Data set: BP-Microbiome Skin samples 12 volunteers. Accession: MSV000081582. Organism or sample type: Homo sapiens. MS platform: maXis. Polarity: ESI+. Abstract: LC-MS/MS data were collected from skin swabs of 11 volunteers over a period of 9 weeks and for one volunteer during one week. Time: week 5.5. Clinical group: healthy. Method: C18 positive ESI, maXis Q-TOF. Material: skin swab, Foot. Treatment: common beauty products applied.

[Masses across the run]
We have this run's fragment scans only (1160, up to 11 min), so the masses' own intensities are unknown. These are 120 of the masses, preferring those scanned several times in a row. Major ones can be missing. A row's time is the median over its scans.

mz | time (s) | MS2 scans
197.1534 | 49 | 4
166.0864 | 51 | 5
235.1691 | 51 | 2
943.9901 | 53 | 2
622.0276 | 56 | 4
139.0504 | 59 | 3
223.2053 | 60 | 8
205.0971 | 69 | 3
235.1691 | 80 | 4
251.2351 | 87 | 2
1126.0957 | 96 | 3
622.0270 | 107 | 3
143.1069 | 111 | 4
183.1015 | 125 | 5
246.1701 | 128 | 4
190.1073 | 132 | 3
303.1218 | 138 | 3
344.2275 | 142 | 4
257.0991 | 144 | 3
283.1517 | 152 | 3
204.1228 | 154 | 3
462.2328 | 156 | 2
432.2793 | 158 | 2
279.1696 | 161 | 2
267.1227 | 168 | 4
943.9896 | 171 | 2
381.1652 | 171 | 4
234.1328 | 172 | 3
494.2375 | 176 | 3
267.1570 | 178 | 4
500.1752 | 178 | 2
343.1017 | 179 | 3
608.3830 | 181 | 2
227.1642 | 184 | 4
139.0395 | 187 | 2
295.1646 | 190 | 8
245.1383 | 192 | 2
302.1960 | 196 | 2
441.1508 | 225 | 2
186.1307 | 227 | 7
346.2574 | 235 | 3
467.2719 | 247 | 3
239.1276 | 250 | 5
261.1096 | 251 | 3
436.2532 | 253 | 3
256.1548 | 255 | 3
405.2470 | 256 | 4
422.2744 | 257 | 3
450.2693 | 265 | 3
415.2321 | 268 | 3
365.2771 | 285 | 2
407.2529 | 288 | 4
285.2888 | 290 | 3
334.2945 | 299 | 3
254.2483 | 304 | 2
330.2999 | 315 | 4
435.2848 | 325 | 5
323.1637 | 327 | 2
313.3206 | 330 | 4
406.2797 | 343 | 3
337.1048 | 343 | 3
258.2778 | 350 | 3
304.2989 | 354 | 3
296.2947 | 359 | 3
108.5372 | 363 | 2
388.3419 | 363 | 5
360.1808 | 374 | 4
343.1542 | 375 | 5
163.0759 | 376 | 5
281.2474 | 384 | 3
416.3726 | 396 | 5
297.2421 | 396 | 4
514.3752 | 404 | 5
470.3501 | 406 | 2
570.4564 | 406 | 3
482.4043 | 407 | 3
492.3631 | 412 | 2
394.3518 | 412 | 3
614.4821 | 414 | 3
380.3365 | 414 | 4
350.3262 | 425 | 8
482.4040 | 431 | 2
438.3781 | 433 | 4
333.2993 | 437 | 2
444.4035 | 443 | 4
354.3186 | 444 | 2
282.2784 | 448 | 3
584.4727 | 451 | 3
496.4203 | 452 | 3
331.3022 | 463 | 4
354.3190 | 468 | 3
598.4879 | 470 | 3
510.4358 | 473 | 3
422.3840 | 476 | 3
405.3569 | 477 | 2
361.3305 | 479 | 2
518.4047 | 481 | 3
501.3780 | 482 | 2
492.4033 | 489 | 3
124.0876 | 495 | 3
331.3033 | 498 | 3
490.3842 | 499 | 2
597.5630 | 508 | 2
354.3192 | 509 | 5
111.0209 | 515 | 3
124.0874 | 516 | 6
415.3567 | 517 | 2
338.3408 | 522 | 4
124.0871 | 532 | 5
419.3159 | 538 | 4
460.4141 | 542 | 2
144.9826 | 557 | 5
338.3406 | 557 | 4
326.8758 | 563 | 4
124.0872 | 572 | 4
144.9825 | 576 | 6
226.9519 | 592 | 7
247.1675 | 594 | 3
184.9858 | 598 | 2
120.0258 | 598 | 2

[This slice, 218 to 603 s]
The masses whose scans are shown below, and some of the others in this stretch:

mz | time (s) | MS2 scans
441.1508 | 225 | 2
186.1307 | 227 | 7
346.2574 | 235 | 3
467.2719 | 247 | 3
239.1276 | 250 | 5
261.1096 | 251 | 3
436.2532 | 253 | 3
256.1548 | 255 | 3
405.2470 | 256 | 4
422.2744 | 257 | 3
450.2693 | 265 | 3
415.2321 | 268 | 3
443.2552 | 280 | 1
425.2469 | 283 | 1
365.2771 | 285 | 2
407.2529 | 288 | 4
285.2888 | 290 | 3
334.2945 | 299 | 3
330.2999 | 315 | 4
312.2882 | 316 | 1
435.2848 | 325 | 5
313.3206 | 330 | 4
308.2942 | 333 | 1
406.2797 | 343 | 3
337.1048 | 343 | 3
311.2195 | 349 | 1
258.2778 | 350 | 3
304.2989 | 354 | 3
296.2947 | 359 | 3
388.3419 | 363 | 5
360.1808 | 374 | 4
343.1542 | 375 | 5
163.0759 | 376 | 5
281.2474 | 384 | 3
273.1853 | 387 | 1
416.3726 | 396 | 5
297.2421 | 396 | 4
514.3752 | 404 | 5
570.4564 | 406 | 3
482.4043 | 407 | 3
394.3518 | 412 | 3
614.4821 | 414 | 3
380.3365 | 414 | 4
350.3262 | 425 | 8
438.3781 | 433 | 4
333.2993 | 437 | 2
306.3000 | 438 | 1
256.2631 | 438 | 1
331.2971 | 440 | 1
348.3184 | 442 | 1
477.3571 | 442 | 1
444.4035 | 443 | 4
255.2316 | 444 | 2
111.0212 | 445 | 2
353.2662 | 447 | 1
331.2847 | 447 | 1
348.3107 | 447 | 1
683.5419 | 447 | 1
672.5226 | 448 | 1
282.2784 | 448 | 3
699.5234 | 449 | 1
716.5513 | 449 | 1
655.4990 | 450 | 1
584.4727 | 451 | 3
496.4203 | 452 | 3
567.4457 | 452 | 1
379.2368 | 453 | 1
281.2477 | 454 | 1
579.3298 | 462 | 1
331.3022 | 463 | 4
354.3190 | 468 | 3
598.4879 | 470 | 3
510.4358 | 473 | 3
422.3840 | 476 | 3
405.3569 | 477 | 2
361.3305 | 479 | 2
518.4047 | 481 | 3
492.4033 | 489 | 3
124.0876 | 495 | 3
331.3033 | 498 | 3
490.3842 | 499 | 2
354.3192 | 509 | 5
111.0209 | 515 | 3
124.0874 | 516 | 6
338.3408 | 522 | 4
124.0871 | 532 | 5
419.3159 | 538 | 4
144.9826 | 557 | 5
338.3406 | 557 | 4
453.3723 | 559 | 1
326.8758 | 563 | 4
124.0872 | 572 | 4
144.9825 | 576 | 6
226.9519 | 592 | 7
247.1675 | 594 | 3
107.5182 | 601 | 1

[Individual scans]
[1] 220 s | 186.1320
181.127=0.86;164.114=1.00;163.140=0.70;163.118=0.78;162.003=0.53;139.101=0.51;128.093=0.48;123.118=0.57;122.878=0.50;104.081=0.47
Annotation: By mass alone: 123.118 C9H15+, 104.081 C3H10N3O+.

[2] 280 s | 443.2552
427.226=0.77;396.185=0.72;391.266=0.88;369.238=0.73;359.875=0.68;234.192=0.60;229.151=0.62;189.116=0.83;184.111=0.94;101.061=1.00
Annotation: By mass alone: 101.061 C5H9O2+.

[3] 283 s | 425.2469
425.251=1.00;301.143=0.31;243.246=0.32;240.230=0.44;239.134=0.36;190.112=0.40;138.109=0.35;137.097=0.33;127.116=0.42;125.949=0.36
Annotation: By mass alone: 137.097 C9H13O+.

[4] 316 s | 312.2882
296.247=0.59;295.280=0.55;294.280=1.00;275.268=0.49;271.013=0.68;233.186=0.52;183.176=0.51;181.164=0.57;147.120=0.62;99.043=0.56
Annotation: Ion formula probably C19H38NO2+. Much of the strong signal is not assigned to this ion.

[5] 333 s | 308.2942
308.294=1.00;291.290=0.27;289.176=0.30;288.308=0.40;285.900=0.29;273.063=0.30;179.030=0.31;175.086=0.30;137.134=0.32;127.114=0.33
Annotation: Ion formula probably C20H38NO+. May be an in-source fragment. Much of the strong signal is not assigned to this ion.

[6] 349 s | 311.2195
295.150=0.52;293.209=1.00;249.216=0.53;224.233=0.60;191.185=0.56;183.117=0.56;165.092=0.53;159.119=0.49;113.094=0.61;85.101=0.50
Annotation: Precursor loses H2O to 293.209. By mass alone: 85.101 C6H13+.

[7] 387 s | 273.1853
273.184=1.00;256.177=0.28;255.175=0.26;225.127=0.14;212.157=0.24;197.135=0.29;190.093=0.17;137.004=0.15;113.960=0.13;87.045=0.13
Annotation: Ion formula probably C18H25O2+.

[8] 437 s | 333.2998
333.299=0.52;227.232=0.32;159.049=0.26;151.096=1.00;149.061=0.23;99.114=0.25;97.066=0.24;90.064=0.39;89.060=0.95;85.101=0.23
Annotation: Likely formula C19H40O4 ([M+H]+, ion C19H41O4+). Much of the strong signal is not assigned to this ion.

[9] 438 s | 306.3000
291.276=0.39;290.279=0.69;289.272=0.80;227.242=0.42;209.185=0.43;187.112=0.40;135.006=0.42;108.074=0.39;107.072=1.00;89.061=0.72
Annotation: Ion formula probably C17H40NO3+. Another ion of the same compound would help confirm this. Much of the strong signal is not assigned to this ion.

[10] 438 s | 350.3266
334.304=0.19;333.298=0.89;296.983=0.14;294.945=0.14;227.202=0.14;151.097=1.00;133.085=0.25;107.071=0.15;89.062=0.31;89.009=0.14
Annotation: [M+NH4]+ of C19H40O4; a weak lead is 2-[2-(2-tridecoxyethoxy)ethoxy]ethanol, CCCCCCCCCCCCCOCCOCCOCCO or something close to it.

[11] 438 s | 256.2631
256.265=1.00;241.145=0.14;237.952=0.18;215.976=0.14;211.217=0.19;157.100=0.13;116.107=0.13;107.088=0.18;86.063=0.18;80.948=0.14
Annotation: Ion formula probably C16H34NO+. This scan alone may not settle the call. Much of the strong signal is not assigned to this ion.

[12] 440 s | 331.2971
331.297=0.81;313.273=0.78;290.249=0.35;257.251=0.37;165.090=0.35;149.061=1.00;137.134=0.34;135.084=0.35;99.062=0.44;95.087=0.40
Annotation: By mass alone: 95.087 C7H11+.

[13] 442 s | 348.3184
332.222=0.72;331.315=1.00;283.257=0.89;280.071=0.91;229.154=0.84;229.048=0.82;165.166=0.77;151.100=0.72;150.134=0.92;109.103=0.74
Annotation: Ion formula probably C20H43O4+. The selected precursor is its M+1 isotope peak.

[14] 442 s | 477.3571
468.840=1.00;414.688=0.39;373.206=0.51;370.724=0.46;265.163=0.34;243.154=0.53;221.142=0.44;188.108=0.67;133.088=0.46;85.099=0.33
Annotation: Ion formula probably C29H49O5+. This scan alone may not settle the call. Much of the strong signal is not assigned to this ion.

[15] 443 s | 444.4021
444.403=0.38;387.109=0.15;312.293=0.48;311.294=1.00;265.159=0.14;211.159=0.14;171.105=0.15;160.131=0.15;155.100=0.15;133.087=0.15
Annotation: No annotation.

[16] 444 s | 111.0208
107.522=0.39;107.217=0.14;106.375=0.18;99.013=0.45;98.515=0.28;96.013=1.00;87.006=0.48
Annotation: Ion formula probably C2H8O3P+. This scan alone may not settle the call. Much of the strong signal is not assigned to this ion.

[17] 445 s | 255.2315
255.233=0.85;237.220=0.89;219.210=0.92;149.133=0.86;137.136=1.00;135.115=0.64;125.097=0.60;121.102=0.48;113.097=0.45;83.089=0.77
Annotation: Ion formula C16H31O2+; adduct and structure open. Much of the strong signal is not assigned to this ion.

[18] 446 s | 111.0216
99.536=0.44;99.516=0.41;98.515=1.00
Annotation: Ion formula probably C2H8O3P+. This scan alone may not settle the call. Much of the strong signal is not assigned to this ion.

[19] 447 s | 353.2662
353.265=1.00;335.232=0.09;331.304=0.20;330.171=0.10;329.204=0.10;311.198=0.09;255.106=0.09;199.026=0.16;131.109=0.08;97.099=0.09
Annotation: Ion formula C19H38NaO4+; adduct and structure open. Another ion of the same compound would help confirm this.

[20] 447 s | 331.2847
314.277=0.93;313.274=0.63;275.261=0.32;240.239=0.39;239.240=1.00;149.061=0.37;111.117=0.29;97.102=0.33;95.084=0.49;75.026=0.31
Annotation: Ion formula C19H39O4+; adduct and structure open. Much of the strong signal is not assigned to this ion.

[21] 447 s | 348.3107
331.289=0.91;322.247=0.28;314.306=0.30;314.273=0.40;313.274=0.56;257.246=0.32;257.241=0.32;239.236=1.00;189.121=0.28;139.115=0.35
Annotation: Ion formula probably C19H42NO4+. Much of the strong signal is not assigned to this ion.

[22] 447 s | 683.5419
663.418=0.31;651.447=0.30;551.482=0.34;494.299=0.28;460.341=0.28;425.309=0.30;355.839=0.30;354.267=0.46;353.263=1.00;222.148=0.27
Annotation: Ion formula C38H76NaO8+; adduct and structure open. Another ion of the same compound would help confirm this. Much of the strong signal is not assigned to this ion.

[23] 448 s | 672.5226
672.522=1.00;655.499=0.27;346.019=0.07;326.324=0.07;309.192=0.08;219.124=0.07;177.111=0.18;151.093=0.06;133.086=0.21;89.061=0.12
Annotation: Ion formula probably C34H74NO11+. This scan alone may not settle the call.

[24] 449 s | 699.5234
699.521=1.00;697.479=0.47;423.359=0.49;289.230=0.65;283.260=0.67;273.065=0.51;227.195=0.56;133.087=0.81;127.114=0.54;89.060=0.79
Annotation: Ion formula probably C36H75O12+. Another ion of the same compound would help confirm this. Much of the strong signal is not assigned to this ion.

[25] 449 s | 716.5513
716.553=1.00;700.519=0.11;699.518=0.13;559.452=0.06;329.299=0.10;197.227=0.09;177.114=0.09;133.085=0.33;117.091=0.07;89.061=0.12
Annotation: Ion formula probably C36H78NO12+.

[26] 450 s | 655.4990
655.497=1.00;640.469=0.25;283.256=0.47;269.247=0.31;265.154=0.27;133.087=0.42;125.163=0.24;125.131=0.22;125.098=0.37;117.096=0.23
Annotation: Ion formula probably C34H71O11+. This scan alone may not settle the call. Much of the strong signal is not assigned to this ion.

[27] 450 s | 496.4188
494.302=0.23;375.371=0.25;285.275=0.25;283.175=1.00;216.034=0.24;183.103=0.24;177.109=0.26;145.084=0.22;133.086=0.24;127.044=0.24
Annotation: Ion formula probably C26H58NO7+. This scan alone may not settle the call.

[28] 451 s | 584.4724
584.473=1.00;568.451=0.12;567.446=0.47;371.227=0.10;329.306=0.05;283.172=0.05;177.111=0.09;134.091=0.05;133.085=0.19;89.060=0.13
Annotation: Likely CCCCCCCCCCCCCCOCCOCCOCCOCCOCCOCCOCCOCCO or a close isomer (C30H62O9, [M+NH4]+). Confidence 0.71.
Peak assignments:
- 584.473 C30H66NO9+ (precursor)
- 567.446 C30H63O9+
- 371.227 C16H35O9+
- 283.172 C12H27O7+
- 177.111 C8H17O4+
- 133.085 C6H13O3+
- 89.060 C4H9O2+

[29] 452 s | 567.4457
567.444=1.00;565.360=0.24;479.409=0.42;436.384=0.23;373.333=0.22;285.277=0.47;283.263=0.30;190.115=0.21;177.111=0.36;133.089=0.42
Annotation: Elutes with scan 28, and together they fit one molecule, C30H62O9, as [M+NH4]+ there and [M+H]+ here. So this ion is probably C30H63O9+.

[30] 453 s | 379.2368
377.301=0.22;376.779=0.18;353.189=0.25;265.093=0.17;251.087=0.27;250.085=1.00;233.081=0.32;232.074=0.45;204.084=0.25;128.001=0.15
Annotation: [M+NH4]+ of C24H27NO2; best candidate, uncertain: Octocrylene, CCCCC(CC)COC(=O)C(C#N)=C(c1ccccc1)c1ccccc1. Much of the strong signal is not assigned to this ion.

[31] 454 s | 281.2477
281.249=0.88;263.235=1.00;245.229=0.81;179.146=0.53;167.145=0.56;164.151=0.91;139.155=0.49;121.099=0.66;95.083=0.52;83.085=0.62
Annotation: Ion formula C18H33O2+; adduct and structure open. Much of the strong signal is not assigned to this ion.

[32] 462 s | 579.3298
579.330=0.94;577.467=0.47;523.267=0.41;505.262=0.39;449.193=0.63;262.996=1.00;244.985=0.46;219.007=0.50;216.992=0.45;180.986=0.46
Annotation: Precursor loses C4H8 to 523.267.

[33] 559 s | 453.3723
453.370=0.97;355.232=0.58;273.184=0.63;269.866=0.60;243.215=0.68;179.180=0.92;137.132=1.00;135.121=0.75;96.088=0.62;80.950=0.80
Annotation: Ion formula probably C31H49O2+. Much of the strong signal is not assigned to this ion.

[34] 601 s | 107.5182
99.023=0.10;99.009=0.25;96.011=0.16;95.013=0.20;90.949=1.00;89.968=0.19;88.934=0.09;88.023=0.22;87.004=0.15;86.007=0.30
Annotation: Not annotated.

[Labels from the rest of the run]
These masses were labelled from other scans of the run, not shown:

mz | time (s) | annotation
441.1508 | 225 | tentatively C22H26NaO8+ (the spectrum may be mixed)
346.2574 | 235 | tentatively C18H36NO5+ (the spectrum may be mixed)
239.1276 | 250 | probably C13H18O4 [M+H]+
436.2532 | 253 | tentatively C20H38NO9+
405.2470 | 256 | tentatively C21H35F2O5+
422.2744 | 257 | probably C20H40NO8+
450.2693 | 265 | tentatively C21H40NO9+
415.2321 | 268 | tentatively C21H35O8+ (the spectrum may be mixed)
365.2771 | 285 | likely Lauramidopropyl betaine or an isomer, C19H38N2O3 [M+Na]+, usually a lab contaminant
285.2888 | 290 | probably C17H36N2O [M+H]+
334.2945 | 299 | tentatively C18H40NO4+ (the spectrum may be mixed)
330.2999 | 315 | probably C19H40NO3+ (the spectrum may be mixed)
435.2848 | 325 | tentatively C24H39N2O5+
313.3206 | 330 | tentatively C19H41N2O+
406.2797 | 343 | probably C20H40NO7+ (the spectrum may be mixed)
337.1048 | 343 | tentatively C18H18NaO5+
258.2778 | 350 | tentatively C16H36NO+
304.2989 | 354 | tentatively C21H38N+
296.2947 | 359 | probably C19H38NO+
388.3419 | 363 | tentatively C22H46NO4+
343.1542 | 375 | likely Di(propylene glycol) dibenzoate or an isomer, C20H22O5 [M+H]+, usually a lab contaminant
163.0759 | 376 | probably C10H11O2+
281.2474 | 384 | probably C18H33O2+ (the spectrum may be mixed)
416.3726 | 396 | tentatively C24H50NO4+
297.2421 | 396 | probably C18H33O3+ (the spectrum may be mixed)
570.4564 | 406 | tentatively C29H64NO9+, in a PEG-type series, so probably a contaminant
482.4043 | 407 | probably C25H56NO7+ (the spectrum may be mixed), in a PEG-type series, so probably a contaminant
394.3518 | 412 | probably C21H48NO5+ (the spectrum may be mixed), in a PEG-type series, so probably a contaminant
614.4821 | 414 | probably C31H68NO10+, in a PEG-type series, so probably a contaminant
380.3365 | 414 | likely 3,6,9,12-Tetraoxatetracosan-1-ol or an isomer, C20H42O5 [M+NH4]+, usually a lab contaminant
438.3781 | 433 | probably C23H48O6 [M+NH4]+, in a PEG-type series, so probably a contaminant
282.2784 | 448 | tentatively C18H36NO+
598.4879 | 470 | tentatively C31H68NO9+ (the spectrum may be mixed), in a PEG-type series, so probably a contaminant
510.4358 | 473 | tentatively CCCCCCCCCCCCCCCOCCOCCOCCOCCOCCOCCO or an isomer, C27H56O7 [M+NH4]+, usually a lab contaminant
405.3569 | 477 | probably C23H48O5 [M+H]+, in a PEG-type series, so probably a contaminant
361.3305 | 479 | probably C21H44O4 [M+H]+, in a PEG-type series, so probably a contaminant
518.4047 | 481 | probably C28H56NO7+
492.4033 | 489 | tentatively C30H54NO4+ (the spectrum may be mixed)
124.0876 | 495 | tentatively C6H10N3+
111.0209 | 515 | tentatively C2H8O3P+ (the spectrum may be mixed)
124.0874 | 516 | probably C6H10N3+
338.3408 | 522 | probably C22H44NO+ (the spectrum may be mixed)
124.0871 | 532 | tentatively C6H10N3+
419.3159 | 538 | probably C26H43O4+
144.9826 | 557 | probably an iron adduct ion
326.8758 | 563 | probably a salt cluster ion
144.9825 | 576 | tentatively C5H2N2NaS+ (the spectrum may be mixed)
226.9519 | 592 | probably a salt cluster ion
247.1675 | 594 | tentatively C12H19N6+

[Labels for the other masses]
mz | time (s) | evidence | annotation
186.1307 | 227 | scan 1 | not assigned
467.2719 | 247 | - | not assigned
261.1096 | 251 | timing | probably [M+Na]+ of the molecule that gives 239.1276 (C13H18O4)
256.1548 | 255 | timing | probably [M+NH4]+ of the molecule that gives 239.1276 (C13H18O4)
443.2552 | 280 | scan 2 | not assigned
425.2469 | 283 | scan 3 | not assigned
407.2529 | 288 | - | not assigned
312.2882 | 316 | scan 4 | tentatively C19H38NO2+ (the spectrum may be mixed)
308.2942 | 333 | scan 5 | tentatively C20H38NO+ (the spectrum may be mixed)
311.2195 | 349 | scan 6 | not assigned
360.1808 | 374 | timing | probably [M+NH4]+ of the molecule that gives 343.1542 (likely Di(propylene glycol) dibenzoate or an isomer), usually a lab contaminant
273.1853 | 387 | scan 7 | tentatively C18H25O2+
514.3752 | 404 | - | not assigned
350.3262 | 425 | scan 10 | tentatively 2-[2-(2-tridecoxyethoxy)ethoxy]ethanol or an isomer, C19H40O4 [M+NH4]+, usually a lab contaminant
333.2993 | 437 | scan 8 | probably C19H40O4 [M+H]+ (the spectrum may be mixed)
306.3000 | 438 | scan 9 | tentatively C17H40NO3+ (the spectrum may be mixed), in a PEG-type series, so probably a contaminant
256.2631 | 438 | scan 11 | tentatively C16H34NO+ (the spectrum may be mixed)
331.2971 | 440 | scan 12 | not assigned
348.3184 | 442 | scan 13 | perhaps an isotope peak of C20H43O4+
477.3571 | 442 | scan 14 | tentatively C29H49O5+ (the spectrum may be mixed)
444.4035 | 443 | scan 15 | not assigned
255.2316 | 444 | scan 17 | probably C16H31O2+ (the spectrum may be mixed)
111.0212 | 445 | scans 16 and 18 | tentatively C2H8O3P+ (the spectrum may be mixed)
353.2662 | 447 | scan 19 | probably C19H38NaO4+
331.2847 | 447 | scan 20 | probably C19H39O4+ (the spectrum may be mixed)
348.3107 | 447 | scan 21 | tentatively C19H42NO4+ (the spectrum may be mixed)
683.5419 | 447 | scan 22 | probably C38H76NaO8+ (the spectrum may be mixed)
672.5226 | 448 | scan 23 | tentatively C34H74NO11+
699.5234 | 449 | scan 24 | tentatively C36H75O12+ (the spectrum may be mixed)
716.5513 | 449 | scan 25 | tentatively C36H78NO12+
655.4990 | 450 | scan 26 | tentatively C34H71O11+ (the spectrum may be mixed)
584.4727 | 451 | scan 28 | likely CCCCCCCCCCCCCCOCCOCCOCCOCCOCCOCCOCCOCCO or an isomer, C30H62O9 [M+NH4]+, usually a lab contaminant
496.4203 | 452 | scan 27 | tentatively C26H58NO7+, in a PEG-type series, so probably a contaminant
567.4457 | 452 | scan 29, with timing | probably [M+H]+ of the molecule that gives 584.4727 (likely CCCCCCCCCCCCCCOCCOCCOCCOCCOCCOCCOCCOCCO or an isomer), usually a lab contaminant
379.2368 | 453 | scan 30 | tentatively Octocrylene, C24H27NO2 [M+NH4]+ (the spectrum may be mixed), usually a lab contaminant
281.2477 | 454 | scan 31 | probably C18H33O2+ (the spectrum may be mixed)
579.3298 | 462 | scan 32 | not assigned
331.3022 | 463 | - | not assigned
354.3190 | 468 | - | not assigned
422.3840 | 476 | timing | probably [M+NH4]+ of the molecule that gives 405.3569 (C23H48O5), in a PEG-type series, so probably a contaminant
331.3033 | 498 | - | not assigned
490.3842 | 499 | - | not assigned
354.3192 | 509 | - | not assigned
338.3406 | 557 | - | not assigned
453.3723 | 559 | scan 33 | tentatively C31H49O2+ (the spectrum may be mixed)
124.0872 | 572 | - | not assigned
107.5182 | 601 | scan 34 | not assigned

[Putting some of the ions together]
- At 250 s, 3 masses probably come from one molecule, C13H18O4: 239.1276 [M+H]+, 261.1096 [M+Na]+ and 256.1548 [M+NH4]+.
- At 375 s, 2 masses probably come from one molecule, likely Di(propylene glycol) dibenzoate or an isomer (C20H22O5), usually a lab contaminant: 343.1542 [M+H]+ and 360.1808 [M+NH4]+.
- At 451 s, 2 masses probably come from one molecule, likely CCCCCCCCCCCCCCOCCOCCOCCOCCOCCOCCOCCOCCO or an isomer (C30H62O9), usually a lab contaminant: 584.4727 [M+NH4]+ and 567.4457 [M+H]+.
- At 477 s, 2 masses probably come from one molecule, C23H48O5, in a PEG-type series, so probably a contaminant: 405.3569 [M+H]+ and 422.3840 [M+NH4]+.